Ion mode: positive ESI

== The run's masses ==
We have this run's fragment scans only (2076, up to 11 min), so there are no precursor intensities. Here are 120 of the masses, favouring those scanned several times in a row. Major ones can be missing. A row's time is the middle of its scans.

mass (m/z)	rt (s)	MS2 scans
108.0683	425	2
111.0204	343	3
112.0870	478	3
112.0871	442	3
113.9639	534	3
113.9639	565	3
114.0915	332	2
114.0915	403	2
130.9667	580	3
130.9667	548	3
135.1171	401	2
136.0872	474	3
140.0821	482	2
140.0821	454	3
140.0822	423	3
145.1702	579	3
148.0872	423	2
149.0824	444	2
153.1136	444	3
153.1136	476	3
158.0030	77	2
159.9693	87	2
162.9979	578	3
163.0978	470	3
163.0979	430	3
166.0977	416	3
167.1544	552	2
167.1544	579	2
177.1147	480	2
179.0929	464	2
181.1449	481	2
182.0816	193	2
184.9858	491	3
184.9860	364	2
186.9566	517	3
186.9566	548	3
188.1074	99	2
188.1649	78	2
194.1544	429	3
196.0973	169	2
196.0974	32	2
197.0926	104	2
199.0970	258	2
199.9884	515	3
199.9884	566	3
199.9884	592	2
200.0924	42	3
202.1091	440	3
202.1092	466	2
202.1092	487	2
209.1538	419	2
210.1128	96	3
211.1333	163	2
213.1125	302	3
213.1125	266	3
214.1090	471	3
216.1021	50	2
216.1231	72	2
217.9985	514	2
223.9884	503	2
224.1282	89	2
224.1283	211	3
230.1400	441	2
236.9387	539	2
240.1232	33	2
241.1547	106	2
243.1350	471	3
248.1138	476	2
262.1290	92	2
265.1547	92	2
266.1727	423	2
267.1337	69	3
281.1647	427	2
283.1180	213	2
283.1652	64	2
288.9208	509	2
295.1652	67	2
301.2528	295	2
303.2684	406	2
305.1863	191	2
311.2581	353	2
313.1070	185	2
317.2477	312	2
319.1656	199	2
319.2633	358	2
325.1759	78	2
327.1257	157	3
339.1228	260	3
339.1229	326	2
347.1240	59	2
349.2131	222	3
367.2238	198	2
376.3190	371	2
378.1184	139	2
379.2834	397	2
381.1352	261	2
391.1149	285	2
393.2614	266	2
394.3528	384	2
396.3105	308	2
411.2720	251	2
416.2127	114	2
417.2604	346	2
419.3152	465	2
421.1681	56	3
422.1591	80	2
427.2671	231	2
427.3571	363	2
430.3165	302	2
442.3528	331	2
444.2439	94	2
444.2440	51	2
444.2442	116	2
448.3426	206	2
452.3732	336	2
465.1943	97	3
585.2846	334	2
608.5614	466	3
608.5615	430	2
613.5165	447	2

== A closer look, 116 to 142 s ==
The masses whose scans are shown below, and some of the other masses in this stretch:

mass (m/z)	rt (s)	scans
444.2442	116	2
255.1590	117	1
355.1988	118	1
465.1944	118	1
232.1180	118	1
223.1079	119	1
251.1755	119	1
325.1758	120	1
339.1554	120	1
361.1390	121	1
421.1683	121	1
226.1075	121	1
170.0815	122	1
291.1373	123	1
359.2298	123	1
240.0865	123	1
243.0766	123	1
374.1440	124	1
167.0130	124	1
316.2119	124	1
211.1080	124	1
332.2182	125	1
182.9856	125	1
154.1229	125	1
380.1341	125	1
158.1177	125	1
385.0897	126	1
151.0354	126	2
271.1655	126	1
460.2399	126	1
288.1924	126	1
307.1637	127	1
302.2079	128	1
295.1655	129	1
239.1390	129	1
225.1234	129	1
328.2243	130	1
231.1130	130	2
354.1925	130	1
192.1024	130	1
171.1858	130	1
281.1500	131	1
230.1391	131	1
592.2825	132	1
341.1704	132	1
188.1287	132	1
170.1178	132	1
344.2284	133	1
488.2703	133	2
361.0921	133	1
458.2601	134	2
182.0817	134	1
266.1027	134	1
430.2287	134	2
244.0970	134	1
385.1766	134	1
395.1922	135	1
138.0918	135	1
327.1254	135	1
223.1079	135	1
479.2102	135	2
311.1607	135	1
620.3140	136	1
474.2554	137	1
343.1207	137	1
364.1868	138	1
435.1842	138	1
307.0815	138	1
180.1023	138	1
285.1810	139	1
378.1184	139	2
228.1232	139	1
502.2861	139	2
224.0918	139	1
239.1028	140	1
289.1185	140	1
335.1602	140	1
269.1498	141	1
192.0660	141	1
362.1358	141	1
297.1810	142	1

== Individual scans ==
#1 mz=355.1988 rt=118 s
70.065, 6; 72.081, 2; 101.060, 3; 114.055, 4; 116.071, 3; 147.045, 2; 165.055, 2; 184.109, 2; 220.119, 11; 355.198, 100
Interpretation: Low-mass fragments fit 116.071 C5H10NO2+, 114.055 C5H8NO2+, 101.060 C5H9O2+, 72.081 C4H10N+, 70.065 C4H8N+.

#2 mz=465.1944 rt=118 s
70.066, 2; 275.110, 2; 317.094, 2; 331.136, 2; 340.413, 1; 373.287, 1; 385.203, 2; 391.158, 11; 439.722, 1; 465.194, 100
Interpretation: Low-mass fragments fit 70.066 C4H8N+.

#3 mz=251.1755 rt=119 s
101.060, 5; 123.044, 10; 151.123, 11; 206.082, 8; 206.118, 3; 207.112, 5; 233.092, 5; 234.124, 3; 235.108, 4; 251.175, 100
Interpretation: Ion formula probably C14H23N2O2+. A better scan would help confirm this. Confidence 0.73.
Peak assignments:
- 101.060 C5H9O2+
- 123.044 C7H7O2+
- 151.123 C9H15N2+
- 206.118 C12H16NO2+ loss of C2H7N
- 207.112 C11H15N2O2+ loss of C3H8
- 251.175 precursor

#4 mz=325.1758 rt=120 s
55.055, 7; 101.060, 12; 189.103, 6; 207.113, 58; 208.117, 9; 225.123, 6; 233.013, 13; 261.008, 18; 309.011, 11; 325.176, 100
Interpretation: Ion formula probably C16H25N2O5+. Confidence 0.59.
Peak assignments:
- 55.055 C4H7+
- 101.060 C5H9O2+
- 189.103 C11H13N2O+
- 207.113 C11H15N2O2+
- 225.123 C11H17N2O3+
- 325.176 precursor

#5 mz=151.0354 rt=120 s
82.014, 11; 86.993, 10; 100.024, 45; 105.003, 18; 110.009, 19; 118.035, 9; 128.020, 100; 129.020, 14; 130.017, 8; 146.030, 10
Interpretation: Reads as magnesium adduct ion (MgC5H7N2O2+). Confidence 0.79.

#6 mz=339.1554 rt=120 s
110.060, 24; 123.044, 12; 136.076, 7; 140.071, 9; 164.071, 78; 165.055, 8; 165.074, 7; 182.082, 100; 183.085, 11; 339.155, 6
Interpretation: Ion formula C16H23N2O6+; adduct and structure open. Confidence 0.97.
Peak assignments:
- 110.060 C6H8NO+
- 123.044 C7H7O2+
- 136.076 C8H10NO+
- 140.071 C7H10NO2+
- 164.071 C9H10NO2+
- 165.055 C9H9O3+
- 182.082 C9H12NO3+
- 339.155 precursor

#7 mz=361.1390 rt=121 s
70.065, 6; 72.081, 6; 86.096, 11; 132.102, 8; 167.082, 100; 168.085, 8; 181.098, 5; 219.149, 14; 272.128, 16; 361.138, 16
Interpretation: Ion formula probably C18H21N2O6+. Confidence 0.65.
Peak assignments:
- 70.065 C4H8N+
- 72.081 C4H10N+
- 86.096 C5H12N+
- 132.102 C6H14NO2+
- 167.082 C8H11N2O2+
- 181.098 C9H13N2O2+
- 272.128 C16H18NO3+ loss of C2H3NO3
- 361.138 precursor

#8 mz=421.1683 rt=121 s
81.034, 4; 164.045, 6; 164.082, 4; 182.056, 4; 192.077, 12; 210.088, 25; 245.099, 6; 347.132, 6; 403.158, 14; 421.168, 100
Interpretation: Formula candidates: C20H23F2N4O4+ 0.57. If right, neutral C20H22F2N4O4, [M+H]+. If C20H23F2N4O4+: fragment formulas: 403.158 C20H21F2N4O3+, 245.099 C12H15F2O3+, 210.088 C9H12N3O3+, 192.077 C9H10N3O2+, 164.082 C8H10N3O+, 164.045 C7H6N3O2+, 81.034 C5H5O+. Precursor loses H2O to 403.158.

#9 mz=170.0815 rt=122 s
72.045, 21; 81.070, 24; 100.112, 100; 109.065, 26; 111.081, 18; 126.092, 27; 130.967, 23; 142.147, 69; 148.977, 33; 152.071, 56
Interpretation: Ion formula C8H12NO3+; adduct and structure open. A better scan would help confirm this.

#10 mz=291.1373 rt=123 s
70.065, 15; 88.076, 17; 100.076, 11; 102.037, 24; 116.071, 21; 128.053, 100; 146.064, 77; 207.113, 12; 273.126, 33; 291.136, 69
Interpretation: Ion formula probably C12H23N2O4S+. A better scan would help confirm this. Confidence 0.78.
Peak assignments:
- 70.065 C4H8N+
- 88.076 C4H10NO+
- 100.076 C5H10NO+
- 102.037 C4H8NS+
- 116.071 C5H10NO2+
- 128.053 C6H10NS+
- 146.064 C6H12NOS+
- 207.113 C11H15N2O2+
- 273.126 C12H21N2O3S+ loss of H2O
- 291.136 precursor

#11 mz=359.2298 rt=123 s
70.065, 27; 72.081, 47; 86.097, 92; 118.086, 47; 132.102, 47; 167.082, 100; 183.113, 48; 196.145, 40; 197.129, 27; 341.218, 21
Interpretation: Tentatively Gln-Val-Leu, CC(C)CC(NC(=O)C(NC(=O)C(N)CCC(N)=O)C(C)C)C(=O)O or a related isomer (C16H30N4O5, [M+H]+). A better scan would help confirm this. Confidence 0.50.
Peak assignments:
- 70.065 C4H8N+
- 72.081 C4H10N+
- 86.097 C5H12N+
- 118.086 C5H12NO2+
- 132.102 C6H14NO2+
- 167.082 C8H11N2O2+
- 183.113 C9H15N2O2+
- 196.145 C10H18N3O+
- 197.129 C10H17N2O2+
- 341.218 C16H29N4O4+ loss of H2O
Possible structures for C16H30N4O5 [M+H]+ (probability):
- Gln-Val-Leu, CC(C)CC(NC(=O)C(NC(=O)C(N)CCC(N)=O)C(C)C)C(=O)O, p=0.14
- Gln-Val-Ile, CCC(C)C(NC(=O)C(NC(=O)C(N)CCC(N)=O)C(C)C)C(=O)O, p=0.08
- Gln-Leu-Val, CC(C)CC(NC(=O)C(N)CCC(N)=O)C(=O)NC(C(=O)O)C(C)C, p=0.04
- not listed, p=0.74

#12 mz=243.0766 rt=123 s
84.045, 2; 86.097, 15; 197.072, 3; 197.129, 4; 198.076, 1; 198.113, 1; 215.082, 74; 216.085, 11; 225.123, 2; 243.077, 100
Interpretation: Ion C13H11N2O3+, likely [M+H]+ of C13H10N2O3; structure open. Confidence 0.99.
Peak assignments:
- 197.072 C12H9N2O+ loss of CH2O2
- 215.082 C12H11N2O2+ loss of CO
- 243.077 precursor

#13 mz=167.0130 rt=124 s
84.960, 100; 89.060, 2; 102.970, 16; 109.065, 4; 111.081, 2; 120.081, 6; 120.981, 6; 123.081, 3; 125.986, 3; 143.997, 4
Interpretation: Reads as inorganic or metal-containing ion. Confidence 0.80.

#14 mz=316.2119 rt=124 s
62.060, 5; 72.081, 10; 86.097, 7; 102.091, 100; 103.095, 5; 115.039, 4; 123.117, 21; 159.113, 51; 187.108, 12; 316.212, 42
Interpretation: Ion C16H30NO5+, likely [M+H]+ of C16H29NO5; structure open. A better scan would help confirm this. Confidence 0.85.
Peak assignments:
- 62.060 C2H8NO+
- 72.081 C4H10N+
- 86.097 C5H12N+
- 102.091 C5H12NO+
- 115.039 C5H7O3+
- 123.117 C9H15+
- 316.212 precursor
Possible structures for C16H29NO5 [M+H]+ (probability):
- COC(=O)CCC(=O)OCCN1C(C)(C)CC(O)CC1(C)C, p=0.09
- CC1(C)CC(OC(=O)CCCC(=O)O)CC(C)(C)N1CCO (in silico), p=0.03
- not listed, p=0.88

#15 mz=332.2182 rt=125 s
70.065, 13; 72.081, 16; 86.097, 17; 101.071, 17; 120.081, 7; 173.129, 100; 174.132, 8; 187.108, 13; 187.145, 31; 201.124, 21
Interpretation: Ion C15H30N3O5+, likely [M+H]+ of C15H29N3O5; structure open. Confidence 0.96.
Peak assignments:
- 70.065 C4H8N+
- 72.081 C4H10N+
- 86.097 C5H12N+
- 101.071 C4H9N2O+
- 120.081 C8H10N+
- 173.129 C8H17N2O2+
- 187.108 C8H15N2O3+
- 187.145 C9H19N2O2+
- 201.124 C9H17N2O3+
Possible structures for C15H29N3O5 [M+H]+ (probability):
- Thr-Val-Leu, CC(C)CC(NC(=O)C(NC(=O)C(N)C(C)O)C(C)C)C(=O)O, p=0.20
- Thr-Val-Ile, CCC(C)C(NC(=O)C(NC(=O)C(N)C(C)O)C(C)C)C(=O)O, p=0.14
- not listed, p=0.66

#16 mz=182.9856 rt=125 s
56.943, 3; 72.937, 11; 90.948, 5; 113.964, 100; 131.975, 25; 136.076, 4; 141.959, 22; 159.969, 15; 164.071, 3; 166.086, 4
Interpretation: Reads as inorganic or metal-containing ion. Confidence 0.80.

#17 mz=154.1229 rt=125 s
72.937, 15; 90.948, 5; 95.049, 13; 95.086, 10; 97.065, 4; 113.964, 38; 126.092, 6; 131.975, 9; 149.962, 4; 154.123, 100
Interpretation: Ion formula probably C9H16NO+.

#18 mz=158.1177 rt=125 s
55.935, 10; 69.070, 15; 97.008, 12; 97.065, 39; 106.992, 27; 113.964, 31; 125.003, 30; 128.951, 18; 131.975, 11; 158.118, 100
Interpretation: Ion C8H16NO2+, likely [M+H]+ of C8H15NO2; structure open.

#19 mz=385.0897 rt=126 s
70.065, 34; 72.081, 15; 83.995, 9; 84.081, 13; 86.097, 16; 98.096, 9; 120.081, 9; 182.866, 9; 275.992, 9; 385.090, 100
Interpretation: Low-mass fragments fit 120.081 C8H10N+, 98.096 C6H12N+, 86.097 C5H12N+, 84.081 C5H10N+, 72.081 C4H10N+, 70.065 C4H8N+.

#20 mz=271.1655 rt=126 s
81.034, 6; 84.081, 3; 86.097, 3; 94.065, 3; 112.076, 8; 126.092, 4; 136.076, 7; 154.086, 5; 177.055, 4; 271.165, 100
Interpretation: Ion formula probably C13H23N2O4+. Confidence 0.80.
Peak assignments:
- 81.034 C5H5O+
- 84.081 C5H10N+
- 86.097 C5H12N+
- 94.065 C6H8N+
- 112.076 C6H10NO+
- 126.092 C7H12NO+
- 136.076 C8H10NO+
- 154.086 C8H12NO2+
- 271.165 precursor

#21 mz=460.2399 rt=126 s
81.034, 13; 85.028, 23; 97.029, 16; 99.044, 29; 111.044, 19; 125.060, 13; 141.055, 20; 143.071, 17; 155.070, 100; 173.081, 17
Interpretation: Ion C18H38NO12+, likely [M+NH4]+ of C18H34O12; structure open. Confidence 0.92.
Peak assignments:
- 81.034 C5H5O+
- 85.028 C4H5O2+
- 97.029 C5H5O2+
- 99.044 C5H7O2+
- 111.044 C6H7O2+
- 125.060 C7H9O2+
- 141.055 C7H9O3+
- 143.071 C7H11O3+
- 155.070 C8H11O3+
- 173.081 C8H13O4+

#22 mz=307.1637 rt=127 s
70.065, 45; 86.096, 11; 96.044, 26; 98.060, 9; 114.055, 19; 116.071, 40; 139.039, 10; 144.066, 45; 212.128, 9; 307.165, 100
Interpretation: Ion formula probably C14H24N2NaO4+. This ion alone may not settle the call. Confidence 0.78.
Peak assignments:
- 70.065 C4H8N+
- 86.096 C5H12N+
- 96.044 C5H6NO+
- 98.060 C5H8NO+
- 114.055 C5H8NO2+
- 116.071 C5H10NO2+
- 139.039 C7H7O3+
- 144.066 C6H10NO3+
- 212.128 C11H18NO3+ loss of C3H6NNaO
- 307.165 precursor

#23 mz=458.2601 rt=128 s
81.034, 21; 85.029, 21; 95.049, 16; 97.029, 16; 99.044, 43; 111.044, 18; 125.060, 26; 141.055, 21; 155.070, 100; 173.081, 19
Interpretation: Ion C19H40NO11+, likely [M+NH4]+ of C19H36O11; structure open. Confidence 0.86. Likely class: Organooxygen compounds.
Peak assignments:
- 81.034 C5H5O+
- 85.029 C4H5O2+
- 95.049 C6H7O+
- 97.029 C5H5O2+
- 99.044 C5H7O2+
- 111.044 C6H7O2+
- 125.060 C7H9O2+
- 141.055 C7H9O3+
- 155.070 C8H11O3+
- 173.081 C8H13O4+
Possible structures for C19H36O11 [M+NH4]+ (probability):
- COCC1OC(OC2(COC)OC(CO)C(OC)C2OC)C(OC)C(OC)C1OC, p=0.18
- COCC1OC(O)C(OC)C(OC)C1OC1OC(COC)C(OC)C(OC)C1OC, p=0.10
- COCC1OC(OC2C(COC)OC(OC)C(OC)C2OC)C(OC)C(OC)C1O, p=0.06
- COCC1OC(COC)(OC2OC(OC)C(OC)C(OC)C2OC)C(OC)C1OC, p=0.05
- COCC1OC(COC)(OC2OC(CO)C(OC)C(OC)C2OC)C(OC)C1OC, p=0.05
- not listed, p=0.56

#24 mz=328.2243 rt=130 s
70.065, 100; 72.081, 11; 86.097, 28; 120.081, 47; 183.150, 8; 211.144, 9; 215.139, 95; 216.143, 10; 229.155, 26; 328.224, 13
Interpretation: Ion C16H30N3O4+, likely [M+H]+ of C16H29N3O4; structure open. Confidence 0.98.
Peak assignments:
- 70.065 C4H8N+
- 72.081 C4H10N+
- 86.097 C5H12N+
- 120.081 C8H10N+
- 183.150 C10H19N2O+
- 211.144 C11H19N2O2+
- 215.139 C10H19N2O3+
- 229.155 C11H21N2O3+ loss of C5H9NO
- 328.224 precursor
Possible structures for C16H29N3O4 [M+H]+ (probability):
- Ile-Pro-Val, CCC(C)C(N)C(=O)N1CCCC1C(=O)NC(C(=O)O)C(C)C, p=0.28
- Leu-Pro-Val, CC(C)CC(N)C(=O)N1CCCC1C(=O)NC(C(=O)O)C(C)C, p=0.10
- CCC(C)C(NC(=O)C1CCCN1C(=O)C(N)C(C)C)C(=O)O, p=0.03
- not listed, p=0.59

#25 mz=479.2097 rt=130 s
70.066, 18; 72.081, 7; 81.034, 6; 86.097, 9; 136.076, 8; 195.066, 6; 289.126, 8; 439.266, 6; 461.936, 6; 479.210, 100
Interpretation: Low-mass fragments fit 136.076 C8H10NO+, 86.097 C5H12N+, 81.034 C5H5O+, 72.081 C4H10N+, 70.066 C4H8N+.

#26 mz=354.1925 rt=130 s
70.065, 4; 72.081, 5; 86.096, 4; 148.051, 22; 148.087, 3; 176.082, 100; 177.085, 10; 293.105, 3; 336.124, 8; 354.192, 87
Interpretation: Ion C19H24N5O2+, likely [M+H]+ of C19H23N5O2; structure open. Confidence 0.92. Likely class: Diazinanes.
Peak assignments:
- 70.065 C4H8N+
- 72.081 C4H10N+
- 148.051 C7H6N3O+
- 176.082 C9H10N3O+
- 354.192 precursor
Possible structures for C19H23N5O2 [M+H]+ (probability):
- O=c1n(CCCN2CCN(c3cccc(O)c3)CC2)nc2ccccn12 (in silico), p=0.09
- O=c1n(CCCN2CCN(c3ccc(O)cc3)CC2)nc2ccccn12 (in silico), p=0.04
- O=c1n(CCCN2CCN(c3ccccc3O)CC2)nc2ccccn12 (in silico), p=0.03
- not listed, p=0.84

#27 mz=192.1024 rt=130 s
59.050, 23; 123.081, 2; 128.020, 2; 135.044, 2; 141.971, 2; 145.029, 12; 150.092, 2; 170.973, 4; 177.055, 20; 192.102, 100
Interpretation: Ion formula probably C11H14NO2+. Possibly formed in the source.

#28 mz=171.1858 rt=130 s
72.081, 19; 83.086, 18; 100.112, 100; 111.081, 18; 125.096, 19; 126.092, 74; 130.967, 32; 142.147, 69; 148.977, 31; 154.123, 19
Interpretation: Ion C10H23N2+, likely [M+H]+ of C10H22N2; structure open. Confidence 0.83.
Peak assignments:
- 72.081 C4H10N+ loss of C6H13N
- 83.086 C6H11+ loss of C4H12N2
- 100.112 C6H14N+ loss of C4H9N

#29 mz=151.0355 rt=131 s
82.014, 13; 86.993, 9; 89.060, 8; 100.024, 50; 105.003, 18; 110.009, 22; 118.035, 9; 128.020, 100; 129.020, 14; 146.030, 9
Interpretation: Reads as magnesium adduct ion (MgC5H7N2O2+). Confidence 0.79.

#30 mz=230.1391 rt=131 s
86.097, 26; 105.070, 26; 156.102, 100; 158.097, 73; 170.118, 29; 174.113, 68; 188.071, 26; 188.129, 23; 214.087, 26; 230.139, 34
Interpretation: Ion C11H20NO4+, likely [M+H]+ of C11H19NO4; structure open. Confidence 0.86.
Peak assignments:
- 86.097 C5H12N+
- 105.070 C8H9+
- 156.102 C8H14NO2+ loss of C3H6O2
- 158.097 C11H12N+
- 170.118 C9H16NO2+ loss of C2H4O2
- 174.113 C8H16NO3+ loss of C3H4O
- 188.129 C9H18NO3+ loss of C2H2O
- 230.139 precursor

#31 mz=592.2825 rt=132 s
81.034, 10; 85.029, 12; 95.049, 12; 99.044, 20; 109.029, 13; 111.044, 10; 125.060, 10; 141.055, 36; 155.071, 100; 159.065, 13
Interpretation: Ion C23H46NO16+, likely [M+NH4]+ of C23H42O16; structure open. Confidence 0.96. Likely class: Organooxygen compounds.
Peak assignments:
- 81.034 C5H5O+
- 85.029 C4H5O2+
- 95.049 C6H7O+
- 99.044 C5H7O2+
- 109.029 C6H5O2+
- 111.044 C6H7O2+
- 125.060 C7H9O2+
- 141.055 C7H9O3+
- 155.071 C8H11O3+
- 159.065 C7H11O4+

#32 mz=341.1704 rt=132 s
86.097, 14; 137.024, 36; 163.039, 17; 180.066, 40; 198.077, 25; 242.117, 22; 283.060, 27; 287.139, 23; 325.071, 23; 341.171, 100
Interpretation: Ion C16H25N2O6+, likely [M+H]+ of C16H24N2O6; structure open. A better scan would help confirm this. Confidence 0.72.
Peak assignments:
- 86.097 C5H12N+
- 137.024 C7H5O3+
- 163.039 C9H7O3+
- 180.066 C9H10NO3+
- 198.077 C9H12NO4+
- 242.117 C15H16NO2+
- 287.139 C16H19N2O3+ loss of 3 H2O
- 341.171 precursor

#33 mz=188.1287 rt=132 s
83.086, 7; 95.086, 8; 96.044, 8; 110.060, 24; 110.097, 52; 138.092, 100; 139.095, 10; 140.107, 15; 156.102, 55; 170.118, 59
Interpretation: Ion formula C9H18NO3+; adduct and structure open. Confidence 1.00.
Peak assignments:
- 83.086 C6H11+
- 95.086 C7H11+ loss of C2H7NO3
- 96.044 C5H6NO+
- 110.060 C6H8NO+
- 110.097 C7H12N+ loss of C2H6O3
- 138.092 C8H12NO+
- 140.107 C8H14NO+ loss of CH4O2
- 156.102 C8H14NO2+ loss of CH4O
- 170.118 C9H16NO2+ loss of H2O

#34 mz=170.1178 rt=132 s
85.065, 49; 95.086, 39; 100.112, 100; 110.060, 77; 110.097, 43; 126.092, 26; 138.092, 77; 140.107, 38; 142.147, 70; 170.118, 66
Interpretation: Ion C9H16NO2+, likely [M+H]+ of C9H15NO2; structure open. Confidence 0.81.
Peak assignments:
- 85.065 C5H9O+ loss of C4H7NO
- 95.086 C7H11+ loss of C2H5NO2
- 100.112 C6H14N+ loss of C3H2O2
- 110.060 C6H8NO+ loss of C3H8O
- 110.097 C7H12N+ loss of C2H4O2
- 126.092 C7H12NO+ loss of C2H4O
- 138.092 C8H12NO+ loss of CH4O
- 140.107 C8H14NO+ loss of CH2O
- 170.118 precursor

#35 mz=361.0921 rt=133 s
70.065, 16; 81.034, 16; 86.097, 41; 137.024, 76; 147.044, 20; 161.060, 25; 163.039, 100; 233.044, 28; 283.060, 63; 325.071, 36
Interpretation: Precursor loses 2 H2O to 325.071. Low-mass fragments fit 86.097 C5H12N+, 81.034 C5H5O+, 70.065 C4H8N+.

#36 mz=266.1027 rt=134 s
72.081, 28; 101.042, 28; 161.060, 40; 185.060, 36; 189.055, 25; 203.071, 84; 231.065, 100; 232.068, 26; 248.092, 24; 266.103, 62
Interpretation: Ion formula C13H16NO5+; adduct and structure open. Confidence 1.00.
Peak assignments:
- 72.081 C4H10N+
- 161.060 C10H9O2+
- 185.060 C12H9O2+
- 189.055 C11H9O3+ loss of C2H7NO2
- 203.071 C12H11O3+ loss of CH5NO2
- 231.065 C13H11O4+ loss of H2O + NH3
- 248.092 C13H14NO4+ loss of H2O
- 266.103 precursor

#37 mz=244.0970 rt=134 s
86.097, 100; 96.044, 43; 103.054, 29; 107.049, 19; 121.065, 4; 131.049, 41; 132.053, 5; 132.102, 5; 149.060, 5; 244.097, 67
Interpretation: Ion formula probably C14H14NO3+. Confidence 0.56.
Peak assignments:
- 96.044 C5H6NO+
- 103.054 C8H7+
- 107.049 C7H7O+
- 121.065 C8H9O+
- 131.049 C9H7O+
- 149.060 C9H9O2+ loss of C5H5NO
- 244.097 precursor
Possible structures for C14H14NO3 [M]+ (probability):
- 2-(3-hydroxypyridin-1-ium-1-yl)-3-phenylpropanoate, O=C(O)C(Cc1ccccc1)[n+]1cccc(O)c1, p=0.46
- not listed, p=0.54

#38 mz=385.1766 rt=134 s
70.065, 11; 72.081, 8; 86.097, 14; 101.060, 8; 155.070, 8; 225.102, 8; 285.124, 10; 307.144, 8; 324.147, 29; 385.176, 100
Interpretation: Ion C21H25N2O5+, likely [M+H]+ of C21H24N2O5; structure open. A better scan would help confirm this. Confidence 0.72.
Peak assignments:
- 70.065 C4H8N+
- 72.081 C4H10N+
- 86.097 C5H12N+
- 101.060 C5H9O2+
- 155.070 C8H11O3+
- 225.102 C14H13N2O+
- 285.124 C16H17N2O3+
- 307.144 C19H19N2O2+ loss of C2H6O3
- 324.147 C19H20N2O3+•
- 385.176 precursor
Possible structures for C21H21NO5 [M+NH4]+ (probability):
- (4-oxo-3-phenoxychromen-7-yl) 2-amino-3-methylpentanoate, CCC(C)C(N)C(=O)Oc1ccc2c(=O)c(Oc3ccccc3)coc2c1, p=0.11
- not listed, p=0.89

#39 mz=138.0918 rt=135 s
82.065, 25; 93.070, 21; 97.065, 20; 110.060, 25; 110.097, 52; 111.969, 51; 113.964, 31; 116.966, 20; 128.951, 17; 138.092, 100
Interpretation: Ion formula probably C8H12NO+. A better scan would help confirm this. Confidence 0.83.
Peak assignments:
- 82.065 C5H8N+ loss of C3H4O
- 93.070 C7H9+ loss of CH3NO
- 97.065 C6H9O+ loss of C2H3N
- 110.060 C6H8NO+ loss of C2H4
- 110.097 C7H12N+ loss of CO
- 138.092 precursor

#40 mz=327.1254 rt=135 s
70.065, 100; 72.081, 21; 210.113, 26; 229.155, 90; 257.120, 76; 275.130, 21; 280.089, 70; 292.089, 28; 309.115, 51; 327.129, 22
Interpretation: Ion C19H20ClN2O+, likely [M+H]+ of C19H19ClN2O; structure open. Confidence 0.94. Likely class: Benzazepines.
Peak assignments:
- 70.065 C4H8N+
- 72.081 C4H10N+
- 257.120 C19H15N+•
- 275.130 C19H17NO+•
- 280.089 C18H15ClN+ loss of CH5NO
- 292.089 C19H15ClN+ loss of H2O + NH3
- 309.115 C19H18ClN2+ loss of H2O
- 327.129 precursor
Possible structures for C19H19ClN2O [M+H]+ (probability):
- OC1Cc2cccnc2C(=C2CCNCC2)c2ccc(Cl)cc21, p=0.08
- OC1Cc2cc(Cl)ccc2C(=C2CCNCC2)c2ncccc21, p=0.07
- not listed, p=0.85

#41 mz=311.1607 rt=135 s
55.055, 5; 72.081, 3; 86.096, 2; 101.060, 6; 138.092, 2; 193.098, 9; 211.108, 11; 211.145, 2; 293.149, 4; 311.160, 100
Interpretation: Ion C15H23N2O5+, likely [M+H]+ of C15H22N2O5; structure open. Confidence 0.73.
Peak assignments:
- 55.055 C4H7+
- 72.081 C4H10N+
- 86.096 C5H12N+
- 101.060 C5H9O2+
- 138.092 C8H12NO+
- 193.098 C10H13N2O2+
- 211.108 C10H15N2O3+
- 211.145 C11H19N2O2+
- 311.160 precursor

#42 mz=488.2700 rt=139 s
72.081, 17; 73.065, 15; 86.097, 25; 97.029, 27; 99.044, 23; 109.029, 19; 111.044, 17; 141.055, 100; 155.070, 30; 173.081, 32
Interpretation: Ion formula C20H42NO12+; adduct and structure open. Confidence 0.97. Likely class: Organooxygen compounds.
Peak assignments:
- 73.065 C4H9O+
- 97.029 C5H5O2+
- 99.044 C5H7O2+
- 109.029 C6H5O2+
- 111.044 C6H7O2+
- 141.055 C7H9O3+
- 155.070 C8H11O3+
- 173.081 C8H13O4+

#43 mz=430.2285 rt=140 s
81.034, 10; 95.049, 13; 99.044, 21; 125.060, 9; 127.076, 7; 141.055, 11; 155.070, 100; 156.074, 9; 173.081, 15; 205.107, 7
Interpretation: Ion C17H36NO11+, likely [M+NH4]+ of C17H32O11; structure open. Confidence 0.94. Likely class: Organooxygen compounds.
Peak assignments:
- 81.034 C5H5O+
- 95.049 C6H7O+
- 99.044 C5H7O2+
- 125.060 C7H9O2+
- 127.076 C7H11O2+
- 141.055 C7H9O3+
- 155.070 C8H11O3+
- 173.081 C8H13O4+
- 205.107 C9H17O5+

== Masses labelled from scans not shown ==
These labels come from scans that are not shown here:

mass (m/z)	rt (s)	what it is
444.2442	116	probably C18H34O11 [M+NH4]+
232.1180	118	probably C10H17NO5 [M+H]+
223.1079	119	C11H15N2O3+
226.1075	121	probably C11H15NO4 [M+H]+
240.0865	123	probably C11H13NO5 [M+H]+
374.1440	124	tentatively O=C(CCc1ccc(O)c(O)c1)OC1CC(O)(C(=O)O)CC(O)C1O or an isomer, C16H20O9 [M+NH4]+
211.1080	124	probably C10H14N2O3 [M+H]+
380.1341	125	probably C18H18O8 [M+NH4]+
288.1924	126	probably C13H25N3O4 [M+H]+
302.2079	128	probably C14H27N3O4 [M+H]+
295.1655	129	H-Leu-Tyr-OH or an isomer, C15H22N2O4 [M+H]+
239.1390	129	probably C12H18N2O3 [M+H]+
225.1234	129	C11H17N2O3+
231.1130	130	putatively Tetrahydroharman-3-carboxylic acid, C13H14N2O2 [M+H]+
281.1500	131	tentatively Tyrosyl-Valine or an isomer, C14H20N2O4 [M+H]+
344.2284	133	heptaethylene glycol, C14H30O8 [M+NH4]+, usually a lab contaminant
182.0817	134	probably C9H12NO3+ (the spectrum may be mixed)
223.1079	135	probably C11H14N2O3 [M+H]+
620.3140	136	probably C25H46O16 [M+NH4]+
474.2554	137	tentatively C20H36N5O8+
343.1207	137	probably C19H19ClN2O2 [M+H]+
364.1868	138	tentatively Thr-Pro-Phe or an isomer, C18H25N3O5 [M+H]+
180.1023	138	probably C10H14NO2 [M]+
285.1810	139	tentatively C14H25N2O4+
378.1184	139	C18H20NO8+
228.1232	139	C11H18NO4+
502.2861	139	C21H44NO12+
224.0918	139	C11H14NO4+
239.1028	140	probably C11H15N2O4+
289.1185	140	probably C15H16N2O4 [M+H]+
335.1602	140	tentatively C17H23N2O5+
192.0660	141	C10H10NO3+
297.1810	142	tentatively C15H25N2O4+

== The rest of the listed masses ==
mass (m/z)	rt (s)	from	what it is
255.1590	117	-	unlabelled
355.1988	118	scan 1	unlabelled
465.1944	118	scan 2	unlabelled
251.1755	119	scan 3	tentatively C14H23N2O2+
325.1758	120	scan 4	tentatively C16H25N2O5+
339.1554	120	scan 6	C16H23N2O6+
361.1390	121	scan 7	tentatively C18H21N2O6+
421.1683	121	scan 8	unlabelled
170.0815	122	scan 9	probably C8H12NO3+
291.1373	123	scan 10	tentatively C12H23N2O4S+
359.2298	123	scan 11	tentatively Gln-Val-Leu or an isomer, C16H30N4O5 [M+H]+
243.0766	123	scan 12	probably C13H10N2O3 [M+H]+
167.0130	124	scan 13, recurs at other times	probably an inorganic or metal-containing ion (perhaps background, or a peak's tail)
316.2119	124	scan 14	probably C16H29NO5 [M+H]+
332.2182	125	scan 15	probably C15H29N3O5 [M+H]+
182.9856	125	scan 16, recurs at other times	probably an inorganic or metal-containing ion (perhaps background, or a peak's tail)
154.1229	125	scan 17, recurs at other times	tentatively C9H16NO+ (perhaps background, or a peak's tail)
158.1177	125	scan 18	probably C8H15NO2 [M+H]+
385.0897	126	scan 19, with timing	probably [M+Na]+ of the molecule that gives 380.1341 (C18H18O8)
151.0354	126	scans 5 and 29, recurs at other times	probably a magnesium adduct ion (perhaps background, or a peak's tail)
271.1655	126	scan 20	tentatively C13H23N2O4+
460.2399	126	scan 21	probably C18H34O12 [M+NH4]+
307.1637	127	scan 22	tentatively C14H24N2NaO4+
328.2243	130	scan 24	probably C16H29N3O4 [M+H]+
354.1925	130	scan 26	probably C19H23N5O2 [M+H]+
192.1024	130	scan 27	tentatively C11H14NO2+
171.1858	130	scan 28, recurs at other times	probably C10H22N2 [M+H]+ (perhaps background, or a peak's tail)
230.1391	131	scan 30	probably C11H19NO4 [M+H]+
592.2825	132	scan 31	probably C23H42O16 [M+NH4]+
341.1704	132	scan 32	probably C16H24N2O6 [M+H]+
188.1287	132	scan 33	C9H18NO3+
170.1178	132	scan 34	probably C9H15NO2 [M+H]+
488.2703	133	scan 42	C20H42NO12+
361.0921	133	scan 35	unlabelled
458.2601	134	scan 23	probably C19H36O11 [M+NH4]+
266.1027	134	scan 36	C13H16NO5+
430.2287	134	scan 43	probably C17H32O11 [M+NH4]+
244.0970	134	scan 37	tentatively C14H14NO3+
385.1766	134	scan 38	probably C21H24N2O5 [M+H]+
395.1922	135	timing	probably [M+H-H2O]+ of the molecule that gives 430.2287 (C17H32O11)
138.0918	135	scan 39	tentatively C8H12NO+
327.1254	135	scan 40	probably C19H19ClN2O [M+H]+
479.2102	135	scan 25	unlabelled
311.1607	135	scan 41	probably C15H22N2O5 [M+H]+
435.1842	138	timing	probably [M+Na]+ of the molecule that gives 430.2287 (C17H32O11)
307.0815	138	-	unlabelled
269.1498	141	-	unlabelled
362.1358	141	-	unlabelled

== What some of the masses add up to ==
- At 125 s, 2 masses probably come from one molecule, C18H18O8: 380.1341 [M+NH4]+ and 385.0897 [M+Na]+.
- At 134 s, 3 masses probably come from one molecule, C17H32O11: 430.2287 [M+NH4]+, 435.1842 [M+Na]+ and 395.1922 [M+H-H2O]+.